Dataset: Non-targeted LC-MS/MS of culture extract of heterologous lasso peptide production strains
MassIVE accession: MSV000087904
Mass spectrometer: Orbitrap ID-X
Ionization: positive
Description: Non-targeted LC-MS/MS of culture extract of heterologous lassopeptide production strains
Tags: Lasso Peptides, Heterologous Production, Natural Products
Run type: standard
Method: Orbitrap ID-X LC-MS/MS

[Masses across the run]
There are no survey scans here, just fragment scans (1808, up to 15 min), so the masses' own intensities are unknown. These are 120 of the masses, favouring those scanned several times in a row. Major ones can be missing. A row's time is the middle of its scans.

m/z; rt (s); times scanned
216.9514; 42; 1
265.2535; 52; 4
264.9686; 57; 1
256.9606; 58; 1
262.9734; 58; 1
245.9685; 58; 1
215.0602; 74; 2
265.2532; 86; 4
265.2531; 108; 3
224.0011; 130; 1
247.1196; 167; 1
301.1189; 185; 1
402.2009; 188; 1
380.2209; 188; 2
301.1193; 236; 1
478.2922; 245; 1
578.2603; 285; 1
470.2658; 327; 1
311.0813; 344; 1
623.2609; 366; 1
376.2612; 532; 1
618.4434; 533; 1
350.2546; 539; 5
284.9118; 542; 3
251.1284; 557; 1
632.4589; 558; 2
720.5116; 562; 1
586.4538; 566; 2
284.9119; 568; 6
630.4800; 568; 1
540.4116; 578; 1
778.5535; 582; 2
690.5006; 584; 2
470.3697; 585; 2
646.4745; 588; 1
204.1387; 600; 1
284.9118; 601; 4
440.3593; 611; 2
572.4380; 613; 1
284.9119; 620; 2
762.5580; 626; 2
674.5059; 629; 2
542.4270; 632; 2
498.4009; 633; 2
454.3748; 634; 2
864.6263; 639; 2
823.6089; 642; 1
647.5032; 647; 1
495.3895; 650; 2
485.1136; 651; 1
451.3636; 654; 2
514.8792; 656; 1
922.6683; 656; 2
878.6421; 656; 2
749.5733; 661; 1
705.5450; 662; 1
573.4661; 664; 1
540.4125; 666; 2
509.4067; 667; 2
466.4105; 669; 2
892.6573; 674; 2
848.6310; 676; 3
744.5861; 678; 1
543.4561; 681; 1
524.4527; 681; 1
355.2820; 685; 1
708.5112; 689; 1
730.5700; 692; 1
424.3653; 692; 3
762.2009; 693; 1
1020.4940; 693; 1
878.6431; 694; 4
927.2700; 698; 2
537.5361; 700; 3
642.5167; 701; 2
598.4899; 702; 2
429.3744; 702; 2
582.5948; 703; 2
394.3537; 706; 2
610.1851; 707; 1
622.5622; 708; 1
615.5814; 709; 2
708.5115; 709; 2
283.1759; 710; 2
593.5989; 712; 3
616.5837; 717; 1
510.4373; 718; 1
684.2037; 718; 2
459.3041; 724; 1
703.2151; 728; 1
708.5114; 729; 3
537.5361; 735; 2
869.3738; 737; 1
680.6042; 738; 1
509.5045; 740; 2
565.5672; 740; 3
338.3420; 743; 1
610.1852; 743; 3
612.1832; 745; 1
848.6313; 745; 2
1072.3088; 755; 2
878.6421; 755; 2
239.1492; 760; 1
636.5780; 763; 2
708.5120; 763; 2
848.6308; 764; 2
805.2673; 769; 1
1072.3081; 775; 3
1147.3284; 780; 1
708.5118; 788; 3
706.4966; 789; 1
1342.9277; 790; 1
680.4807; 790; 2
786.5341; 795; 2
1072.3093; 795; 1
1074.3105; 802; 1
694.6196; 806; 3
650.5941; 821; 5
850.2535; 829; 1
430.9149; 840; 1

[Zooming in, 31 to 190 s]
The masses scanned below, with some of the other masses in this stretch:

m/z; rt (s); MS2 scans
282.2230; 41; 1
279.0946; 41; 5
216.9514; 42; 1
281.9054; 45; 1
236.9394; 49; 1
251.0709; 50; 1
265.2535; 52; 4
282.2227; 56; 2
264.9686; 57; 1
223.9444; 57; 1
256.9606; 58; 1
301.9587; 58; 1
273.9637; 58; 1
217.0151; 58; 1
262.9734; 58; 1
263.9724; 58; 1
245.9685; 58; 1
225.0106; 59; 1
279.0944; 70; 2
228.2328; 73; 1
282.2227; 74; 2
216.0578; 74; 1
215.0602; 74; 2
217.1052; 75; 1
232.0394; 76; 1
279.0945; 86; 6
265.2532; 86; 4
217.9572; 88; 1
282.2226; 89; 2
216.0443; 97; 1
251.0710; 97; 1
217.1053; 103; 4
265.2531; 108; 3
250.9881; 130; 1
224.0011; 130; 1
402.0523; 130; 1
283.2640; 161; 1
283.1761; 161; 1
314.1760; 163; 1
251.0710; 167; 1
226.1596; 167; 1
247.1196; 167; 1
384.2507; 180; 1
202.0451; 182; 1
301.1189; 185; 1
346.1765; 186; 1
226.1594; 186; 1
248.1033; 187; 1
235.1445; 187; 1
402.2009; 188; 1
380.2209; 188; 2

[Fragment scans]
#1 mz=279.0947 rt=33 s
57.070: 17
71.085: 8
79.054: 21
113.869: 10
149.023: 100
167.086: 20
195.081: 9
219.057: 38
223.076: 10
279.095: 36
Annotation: Best ion formula, uncertain: C18H16OP+. Some main peaks are unassigned, so the spectrum may be mixed.

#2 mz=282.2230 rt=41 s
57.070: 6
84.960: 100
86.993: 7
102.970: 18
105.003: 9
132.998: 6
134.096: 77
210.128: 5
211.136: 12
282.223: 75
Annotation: Small ions: 134.096 C9H12N+, 57.070 C4H9+.

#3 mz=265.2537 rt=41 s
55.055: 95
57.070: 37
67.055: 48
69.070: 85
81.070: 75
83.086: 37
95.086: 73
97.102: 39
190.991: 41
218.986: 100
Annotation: Composition C18H33O+; not identified further. Likely class: Fatty Acyls.
Peak formulas, by exact mass: 55.055 = C4H7+ | 57.070 = C4H9+ | 67.055 = C5H7+ loss of C13H26O | 69.070 = C5H9+ loss of C13H24O | 81.070 = C6H9+ loss of C12H24O | 83.086 = C6H11+ loss of C12H22O | 95.086 = C7H11+ loss of C11H22O | 97.102 = C7H13+ loss of C11H20O

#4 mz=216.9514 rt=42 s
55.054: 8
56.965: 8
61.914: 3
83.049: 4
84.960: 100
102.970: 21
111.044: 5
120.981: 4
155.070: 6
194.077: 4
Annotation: Reads as calcium adduct ion (CaCH5O10+).

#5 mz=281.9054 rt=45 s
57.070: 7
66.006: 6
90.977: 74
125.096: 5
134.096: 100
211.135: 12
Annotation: Small ions: 57.070 C4H9+.

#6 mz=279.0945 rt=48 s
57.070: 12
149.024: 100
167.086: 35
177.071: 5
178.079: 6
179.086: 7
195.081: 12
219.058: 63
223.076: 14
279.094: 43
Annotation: Best ion formula, uncertain: C18H16OP+. Some main peaks are unassigned, so the spectrum may be mixed.

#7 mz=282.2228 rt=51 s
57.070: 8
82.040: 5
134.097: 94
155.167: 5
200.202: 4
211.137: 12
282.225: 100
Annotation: Small ions: 82.040 C3H4N3+, 57.070 C4H9+.

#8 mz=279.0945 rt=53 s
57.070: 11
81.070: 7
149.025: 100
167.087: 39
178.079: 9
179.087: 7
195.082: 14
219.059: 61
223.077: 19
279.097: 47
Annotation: Best ion formula, uncertain: C18H16OP+. Some main peaks are unassigned, so the spectrum may be mixed.

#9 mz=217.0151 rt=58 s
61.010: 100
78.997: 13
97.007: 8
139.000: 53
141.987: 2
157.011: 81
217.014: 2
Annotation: Best ion formula, uncertain: C6H10NaO5S+. This spectrum alone may not be enough to confirm it.
Peak formulas, by exact mass: 61.010 = C2H5S+ loss of C4H5NaO5 | 97.007 = C3H6NaS+ loss of C3H4O5 | 139.000 = C4H4NaO4+ loss of C2H6OS | 157.011 = C4H6NaO5+ loss of C2H4S | 217.014 = precursor

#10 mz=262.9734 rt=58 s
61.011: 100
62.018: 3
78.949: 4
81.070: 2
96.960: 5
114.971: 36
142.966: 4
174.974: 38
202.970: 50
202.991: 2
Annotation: Likely inorganic or metal-containing ion.

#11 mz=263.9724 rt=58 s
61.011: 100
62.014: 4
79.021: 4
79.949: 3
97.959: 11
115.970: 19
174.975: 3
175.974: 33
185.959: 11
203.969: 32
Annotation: Likely inorganic or metal-containing ion.

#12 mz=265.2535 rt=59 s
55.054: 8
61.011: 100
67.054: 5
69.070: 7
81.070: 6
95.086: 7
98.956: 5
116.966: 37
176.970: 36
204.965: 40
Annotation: Composition C18H33O+; not identified further. This scan alone may not settle the call. Some main peaks are unassigned, so the spectrum may be mixed.

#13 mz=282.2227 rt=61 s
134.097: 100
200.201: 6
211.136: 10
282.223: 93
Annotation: Ion C20H28N+, likely [M+H]+ of C20H27N; structure open.
Peak formulas, by exact mass: 134.097 = C9H12N+ loss of C11H16 | 211.136 = C15H17N+• | 282.223 = precursor

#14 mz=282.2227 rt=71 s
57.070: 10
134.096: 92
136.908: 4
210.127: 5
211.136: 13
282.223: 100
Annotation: [M+H]+ of C20H27N; best candidate, uncertain: DBDPA, CC(C)(C)c1ccc(Nc2ccc(C(C)(C)C)cc2)cc1. Likely class: Benzene and substituted derivatives.
Peak formulas, by exact mass: 57.070 = C4H9+ | 134.096 = C9H12N+ loss of C11H16 | 210.127 = C15H16N+ loss of C5H12 | 211.136 = C15H17N+• | 282.223 = precursor
Structure candidates for C20H27N [M+H]+, most likely first: DBDPA, CC(C)(C)c1ccc(Nc2ccc(C(C)(C)C)cc2)cc1 (0.65) | N-phenyl-4-(2,4,4-trimethylpentan-2-yl)aniline, CC(C)(C)CC(C)(C)c1ccc(Nc2ccccc2)cc1 (0.03) | other (0.32)

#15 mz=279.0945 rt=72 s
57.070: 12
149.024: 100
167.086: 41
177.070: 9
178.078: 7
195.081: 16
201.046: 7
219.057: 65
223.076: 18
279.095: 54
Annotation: Best ion formula, uncertain: C18H16OP+. Some main peaks are unassigned, so the spectrum may be mixed.

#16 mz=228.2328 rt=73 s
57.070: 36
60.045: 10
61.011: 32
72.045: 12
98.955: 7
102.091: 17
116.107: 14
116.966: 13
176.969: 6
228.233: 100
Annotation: Ion C14H30NO+, likely [M+H]+ of C14H29NO; structure open.
Peak formulas, by exact mass: 57.070 = C4H9+ loss of C10H21NO | 60.045 = C2H6NO+ loss of C12H24 | 72.045 = C3H6NO+ loss of C11H24 | 102.091 = C5H12NO+ loss of C9H18 | 116.107 = C6H14NO+ loss of C8H16 | 228.233 = precursor
Structure candidates for C14H29NO [M+H]+, most likely first: Tetradecanamide, CCCCCCCCCCCCCC(N)=O (0.43) | NN-Dimethyllauramide, CCCCCCCCCCCC(=O)N(C)C (0.22) | N-ethyldodecanamide, CCCCCCCCCCCC(=O)NCC (0.05) | other (0.30)

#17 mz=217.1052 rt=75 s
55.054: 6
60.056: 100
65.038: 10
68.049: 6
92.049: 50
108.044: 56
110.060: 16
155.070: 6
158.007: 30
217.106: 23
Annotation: Small ions: 155.070 C8H11O3+, 110.060 C6H8NO+, 108.044 C6H6NO+, 92.049 C6H6N+, 68.049 C4H6N+, 65.038 C5H5+, 55.054 C4H7+.

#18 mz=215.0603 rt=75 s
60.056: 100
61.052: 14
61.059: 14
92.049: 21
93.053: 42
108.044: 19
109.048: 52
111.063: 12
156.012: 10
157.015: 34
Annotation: [M+H]+ of C7H10N4O2S; best candidate, uncertain: sulfaguanidine, N=C(N)NS(=O)(=O)c1ccc(N)cc1. Likely class: Benzene and substituted derivatives.
Peak formulas, by exact mass: 92.049 = C6H6N+ loss of CH5N3O2S | 108.044 = C6H6NO+ loss of CH5N3OS | 156.012 = C6H6NO2S+ loss of CH5N3
Structure candidates for C7H10N4O2S [M+H]+, most likely first: sulfaguanidine, N=C(N)NS(=O)(=O)c1ccc(N)cc1 (0.57) | other (0.43)

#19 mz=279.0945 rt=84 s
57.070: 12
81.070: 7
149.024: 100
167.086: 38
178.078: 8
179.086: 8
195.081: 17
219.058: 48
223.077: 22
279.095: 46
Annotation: Best ion formula, uncertain: C18H16OP+. Some main peaks are unassigned, so the spectrum may be mixed.

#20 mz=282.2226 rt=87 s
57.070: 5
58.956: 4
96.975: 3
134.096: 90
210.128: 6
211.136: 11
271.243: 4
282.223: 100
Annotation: [M+H]+ of C20H27N; best candidate, uncertain: N-phenyl-4-(2,4,4-trimethylpentan-2-yl)aniline, CC(C)(C)CC(C)(C)c1ccc(Nc2ccccc2)cc1. Likely class: Benzene and substituted derivatives.
Peak formulas, by exact mass: 57.070 = C4H9+ | 134.096 = C9H12N+ loss of C11H16 | 210.128 = C15H16N+ loss of C5H12 | 211.136 = C15H17N+• | 282.223 = precursor
Structure candidates for C20H27N [M+H]+, most likely first: N-phenyl-4-(2,4,4-trimethylpentan-2-yl)aniline, CC(C)(C)CC(C)(C)c1ccc(Nc2ccccc2)cc1 (0.56) | DBDPA, CC(C)(C)c1ccc(Nc2ccc(C(C)(C)C)cc2)cc1 (0.10) | 4-(2-methylheptan-2-yl)-N-phenylaniline, CCCCCC(C)(C)c1ccc(Nc2ccccc2)cc1 (0.06) | other (0.28)

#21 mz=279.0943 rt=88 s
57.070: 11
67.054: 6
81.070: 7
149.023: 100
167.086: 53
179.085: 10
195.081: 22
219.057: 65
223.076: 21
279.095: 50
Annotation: Best ion formula, uncertain: C18H16OP+. Some main peaks are unassigned, so the spectrum may be mixed.

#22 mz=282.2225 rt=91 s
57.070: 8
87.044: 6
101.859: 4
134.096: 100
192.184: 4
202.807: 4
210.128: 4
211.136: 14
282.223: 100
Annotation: [M+H]+ of C20H27N; best candidate, uncertain: N-phenyl-4-(2,4,4-trimethylpentan-2-yl)aniline, CC(C)(C)CC(C)(C)c1ccc(Nc2ccccc2)cc1. Likely class: Benzene and substituted derivatives.
Peak formulas, by exact mass: 57.070 = C4H9+ | 134.096 = C9H12N+ loss of C11H16 | 210.128 = C15H16N+ loss of C5H12 | 211.136 = C15H17N+• | 282.223 = precursor
Structure candidates for C20H27N [M+H]+, most likely first: N-phenyl-4-(2,4,4-trimethylpentan-2-yl)aniline, CC(C)(C)CC(C)(C)c1ccc(Nc2ccccc2)cc1 (0.55) | DBDPA, CC(C)(C)c1ccc(Nc2ccc(C(C)(C)C)cc2)cc1 (0.10) | 4-(2-methylheptan-2-yl)-N-phenylaniline, CCCCCC(C)(C)c1ccc(Nc2ccccc2)cc1 (0.06) | other (0.29)

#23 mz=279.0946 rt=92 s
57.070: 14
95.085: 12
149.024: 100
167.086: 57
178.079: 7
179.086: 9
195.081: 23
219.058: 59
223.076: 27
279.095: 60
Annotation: Best ion formula, uncertain: C18H16OP+. Some main peaks are unassigned, so the spectrum may be mixed.

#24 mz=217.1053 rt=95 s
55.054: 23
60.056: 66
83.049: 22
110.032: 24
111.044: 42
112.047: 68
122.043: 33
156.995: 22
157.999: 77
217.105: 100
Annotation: Small ions: 83.049 C5H7O+, 55.054 C4H7+.

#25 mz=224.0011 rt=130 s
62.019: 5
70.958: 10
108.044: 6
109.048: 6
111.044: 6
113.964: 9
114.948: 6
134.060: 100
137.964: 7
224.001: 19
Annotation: No confident match or formula.

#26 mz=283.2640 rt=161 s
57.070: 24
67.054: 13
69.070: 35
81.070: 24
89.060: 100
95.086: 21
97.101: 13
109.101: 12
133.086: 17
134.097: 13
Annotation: Ion C18H35O2+, likely [M+H]+ of C18H34O2; structure open.
Peak formulas, by exact mass: 57.070 = C4H9+ | 67.054 = C5H7+ | 69.070 = C5H9+ | 81.070 = C6H9+ | 95.086 = C7H11+ loss of C11H24O2 | 97.101 = C7H13+ loss of C11H22O2 | 109.101 = C8H13+ loss of C10H22O2

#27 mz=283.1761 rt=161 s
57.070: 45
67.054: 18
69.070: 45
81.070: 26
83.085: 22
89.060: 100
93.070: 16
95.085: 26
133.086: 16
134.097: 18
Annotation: [M+H]+ of C12H26O7, probably Hexaethylene glycol, OCCOCCOCCOCCOCCOCCO.
Peak formulas, by exact mass: 57.070 = C4H9+ | 67.054 = C5H7+ | 69.070 = C5H9+ | 81.070 = C6H9+ | 83.085 = C6H11+ | 89.060 = C4H9O2+ (piece *CCOCCO) | 93.070 = C7H9+ | 95.085 = C7H11+
Structure candidates for C12H26O7 [M+H]+, most likely first: Hexaethylene glycol, OCCOCCOCCOCCOCCOCCO (0.88) | other (0.12)

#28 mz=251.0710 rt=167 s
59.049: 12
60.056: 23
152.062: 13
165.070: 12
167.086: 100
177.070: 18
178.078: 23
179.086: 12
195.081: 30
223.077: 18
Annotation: Ion C16H11O3+, likely [M+H]+ of C16H10O3; structure open.
Peak formulas, by exact mass: 152.062 = C12H8+• | 165.070 = C13H9+ loss of C3H2O3 | 167.086 = C13H11+ loss of C3O3 | 177.070 = C14H9+ loss of C2H2O3 | 178.078 = C14H10+• | 179.086 = C14H11+ loss of C2O3 | 195.081 = C14H11O+ loss of C2O2
Structure candidates for C16H10O3 [M+H]+, most likely first: 2,3-Diphenylmaleic anhydride, O=C1OC(=O)C(c2ccccc2)=C1c1ccccc1 (0.19) | other (0.81)

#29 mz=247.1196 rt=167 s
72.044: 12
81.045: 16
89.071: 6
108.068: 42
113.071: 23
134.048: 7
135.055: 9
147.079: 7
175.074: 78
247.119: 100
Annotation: [M+H]+ of C12H14N4O2; best candidate, uncertain: 4-N-(2,6-dimethoxypyrimidin-4-yl)benzene-1,4-diamine, COc1cc(Nc2ccc(N)cc2)nc(OC)n1.
Peak formulas, by exact mass: 72.044 = C3H6NO+ loss of C9H9N3O | 81.045 = C4H5N2+ loss of C8H10N2O2 | 89.071 = C3H9N2O+ loss of C9H6N2O | 108.068 = C6H8N2+• | 113.071 = C5H9N2O+ loss of C7H6N2O | 135.055 = C7H7N2O+ loss of C5H8N2O | 175.074 = C9H9N3O+• | 247.119 = precursor
Structure candidates for C12H14N4O2 [M+H]+, most likely first: 4-N-(2,6-dimethoxypyrimidin-4-yl)benzene-1,4-diamine, COc1cc(Nc2ccc(N)cc2)nc(OC)n1 (0.52) | other (0.48)

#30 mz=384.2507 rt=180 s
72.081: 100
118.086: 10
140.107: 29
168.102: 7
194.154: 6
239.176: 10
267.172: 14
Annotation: Composition C19H34N3O5+; not identified further. Likely class: Carboxylic acids and derivatives.
Peak formulas, by exact mass: 72.081 = C4H10N+ | 118.086 = C5H12NO2+ | 140.107 = C8H14NO+ | 168.102 = C9H14NO2+ | 194.154 = C12H20NO+ loss of C7H14N2O4 | 239.176 = C13H23N2O2+ loss of C6H11NO3 | 267.172 = C17H21N3+•

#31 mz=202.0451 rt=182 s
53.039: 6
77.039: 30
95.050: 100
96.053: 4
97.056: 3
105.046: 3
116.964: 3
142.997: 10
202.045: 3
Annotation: Small ions: 142.997 C5H3O5+.

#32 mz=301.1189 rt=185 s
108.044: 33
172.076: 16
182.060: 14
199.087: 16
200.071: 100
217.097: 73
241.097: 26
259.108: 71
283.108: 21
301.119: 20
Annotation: Composition C16H17N2O4+; not identified further.
Peak formulas, by exact mass: 108.044 = C6H6NO+ loss of C10H11NO3 | 172.076 = C11H10NO+ loss of C5H7NO3 | 182.060 = C12H8NO+ loss of C4H9NO3 | 199.087 = C12H11N2O+ loss of C4H6O3 | 200.071 = C12H10NO2+ loss of C4H7NO2 | 217.097 = C12H13N2O2+ loss of C4H4O2 | 241.097 = C14H13N2O2+ loss of C2H4O2 | 259.108 = C14H15N2O3+ loss of C2H2O | 283.108 = C16H15N2O3+ loss of H2O | 301.119 = precursor

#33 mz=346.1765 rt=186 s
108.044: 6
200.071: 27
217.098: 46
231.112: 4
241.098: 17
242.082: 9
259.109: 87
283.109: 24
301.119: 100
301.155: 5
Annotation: Best ion formula, uncertain: C18H24N3O4+.
Peak formulas, by exact mass: 108.044 = C6H6NO+ | 200.071 = C12H10NO2+ loss of C6H14N2O2 | 217.098 = C12H13N2O2+ loss of C6H11NO2 | 231.112 = C13H15N2O2+ loss of C5H9NO2 | 241.098 = C14H13N2O2+ loss of C4H11NO2 | 242.082 = C14H12NO3+ loss of C4H12N2O | 259.109 = C14H15N2O3+ loss of C4H9NO | 283.109 = C16H15N2O3+ | 301.119 = C16H17N2O4+ loss of C2H7N | 301.155 = C17H21N2O3+ loss of CH3NO

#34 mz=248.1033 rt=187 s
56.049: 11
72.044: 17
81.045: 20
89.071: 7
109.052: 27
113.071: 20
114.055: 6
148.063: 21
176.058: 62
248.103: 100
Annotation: Ion C12H14N3O3+, likely [M+H]+ of C12H13N3O3; structure open.
Peak formulas, by exact mass: 56.049 = C3H6N+ loss of C9H8N2O3 | 72.044 = C3H6NO+ loss of C9H8N2O2 | 81.045 = C4H5N2+ loss of C8H9NO3 | 89.071 = C3H9N2O+ loss of C9H5NO2 | 109.052 = C6H7NO+• | 113.071 = C5H9N2O+ loss of C7H5NO2 | 114.055 = C5H8NO2+ loss of C7H6N2O | 148.063 = C8H8N2O+• | 176.058 = C9H8N2O2+• | 248.103 = precursor

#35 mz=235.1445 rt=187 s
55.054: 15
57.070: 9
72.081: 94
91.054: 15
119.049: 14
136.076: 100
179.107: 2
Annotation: Composition C13H19N2O2+; not identified further. Likely class: Carboxylic acids and derivatives.
Peak formulas, by exact mass: 55.054 = C4H7+ loss of C9H12N2O2 | 57.070 = C4H9+ loss of C9H10N2O2 | 72.081 = C4H10N+ loss of C9H9NO2 | 91.054 = C7H7+ loss of C6H12N2O2 | 119.049 = C8H7O+ loss of C5H12N2O | 136.076 = C8H10NO+ loss of C5H9NO

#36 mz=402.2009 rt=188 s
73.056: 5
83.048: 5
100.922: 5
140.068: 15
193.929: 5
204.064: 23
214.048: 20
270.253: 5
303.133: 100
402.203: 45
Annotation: [M+Na]+ of C19H29N3O5; a weak lead is Val-tyr-val, CC(C)C(N)C(=O)NC(Cc1ccc(O)cc1)C(=O)NC(C(=O)O)C(C)C or something close to it.
Peak formulas, by exact mass: 140.068 = C5H11NNaO2+ | 204.064 = C9H11NNaO3+ loss of C10H18N2O2 | 214.048 = C10H9NNaO3+ loss of C9H20N2O2 | 402.203 = precursor

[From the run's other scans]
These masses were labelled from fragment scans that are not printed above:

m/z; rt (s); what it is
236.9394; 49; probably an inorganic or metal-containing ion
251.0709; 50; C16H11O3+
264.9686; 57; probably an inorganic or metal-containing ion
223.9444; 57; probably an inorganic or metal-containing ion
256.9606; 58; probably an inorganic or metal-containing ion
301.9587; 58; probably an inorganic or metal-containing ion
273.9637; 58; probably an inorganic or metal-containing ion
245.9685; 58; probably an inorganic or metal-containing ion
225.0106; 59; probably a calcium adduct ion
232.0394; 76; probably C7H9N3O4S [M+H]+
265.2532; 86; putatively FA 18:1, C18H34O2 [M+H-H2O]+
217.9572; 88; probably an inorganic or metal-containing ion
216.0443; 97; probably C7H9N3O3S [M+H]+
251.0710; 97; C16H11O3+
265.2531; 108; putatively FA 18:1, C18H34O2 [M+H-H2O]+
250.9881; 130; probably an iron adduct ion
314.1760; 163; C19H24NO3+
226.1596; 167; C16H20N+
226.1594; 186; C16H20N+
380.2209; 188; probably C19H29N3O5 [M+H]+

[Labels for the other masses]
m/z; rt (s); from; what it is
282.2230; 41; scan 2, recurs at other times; no label (perhaps background, or a peak's tail)
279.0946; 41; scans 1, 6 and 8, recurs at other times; tentatively C18H16OP+ (the spectrum may be mixed) (perhaps background, or a peak's tail)
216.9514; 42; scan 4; probably a calcium adduct ion
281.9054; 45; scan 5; no label
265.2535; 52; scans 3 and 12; C18H33O+
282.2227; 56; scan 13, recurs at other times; probably C20H27N [M+H]+ (perhaps background, or a peak's tail)
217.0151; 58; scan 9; tentatively C6H10NaO5S+
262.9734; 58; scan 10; probably an inorganic or metal-containing ion
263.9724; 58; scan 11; probably an inorganic or metal-containing ion
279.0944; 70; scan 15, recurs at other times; tentatively C18H16OP+ (the spectrum may be mixed) (perhaps background, or a peak's tail)
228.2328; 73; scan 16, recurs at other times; probably C14H29NO [M+H]+ (perhaps background, or a peak's tail)
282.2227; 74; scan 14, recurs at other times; tentatively DBDPA, C20H27N [M+H]+, usually a lab contaminant (perhaps background, or a peak's tail)
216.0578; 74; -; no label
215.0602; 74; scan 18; tentatively sulfaguanidine, C7H10N4O2S [M+H]+
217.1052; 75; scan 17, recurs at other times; no label (perhaps background, or a peak's tail)
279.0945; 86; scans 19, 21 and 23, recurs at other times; tentatively C18H16OP+ (the spectrum may be mixed) (perhaps background, or a peak's tail)
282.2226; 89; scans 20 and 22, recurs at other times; tentatively N-phenyl-4-(2,4,4-trimethylpentan-2-yl)aniline, C20H27N [M+H]+, usually a lab contaminant (perhaps background, or a peak's tail)
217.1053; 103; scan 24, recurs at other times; no label (perhaps background, or a peak's tail)
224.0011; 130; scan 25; no label
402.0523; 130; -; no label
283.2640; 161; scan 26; probably C18H34O2 [M+H]+
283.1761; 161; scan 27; likely Hexaethylene glycol, C12H26O7 [M+H]+, usually a lab contaminant
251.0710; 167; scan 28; probably C16H10O3 [M+H]+
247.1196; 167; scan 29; tentatively 4-N-(2,6-dimethoxypyrimidin-4-yl)benzene-1,4-diamine, C12H14N4O2 [M+H]+
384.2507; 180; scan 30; C19H34N3O5+
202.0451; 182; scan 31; no label
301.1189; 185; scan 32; C16H17N2O4+
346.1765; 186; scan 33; tentatively C18H24N3O4+
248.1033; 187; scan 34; probably C12H13N3O3 [M+H]+
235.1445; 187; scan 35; C13H19N2O2+
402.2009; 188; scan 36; tentatively Val-tyr-val or an isomer, C19H29N3O5 [M+Na]+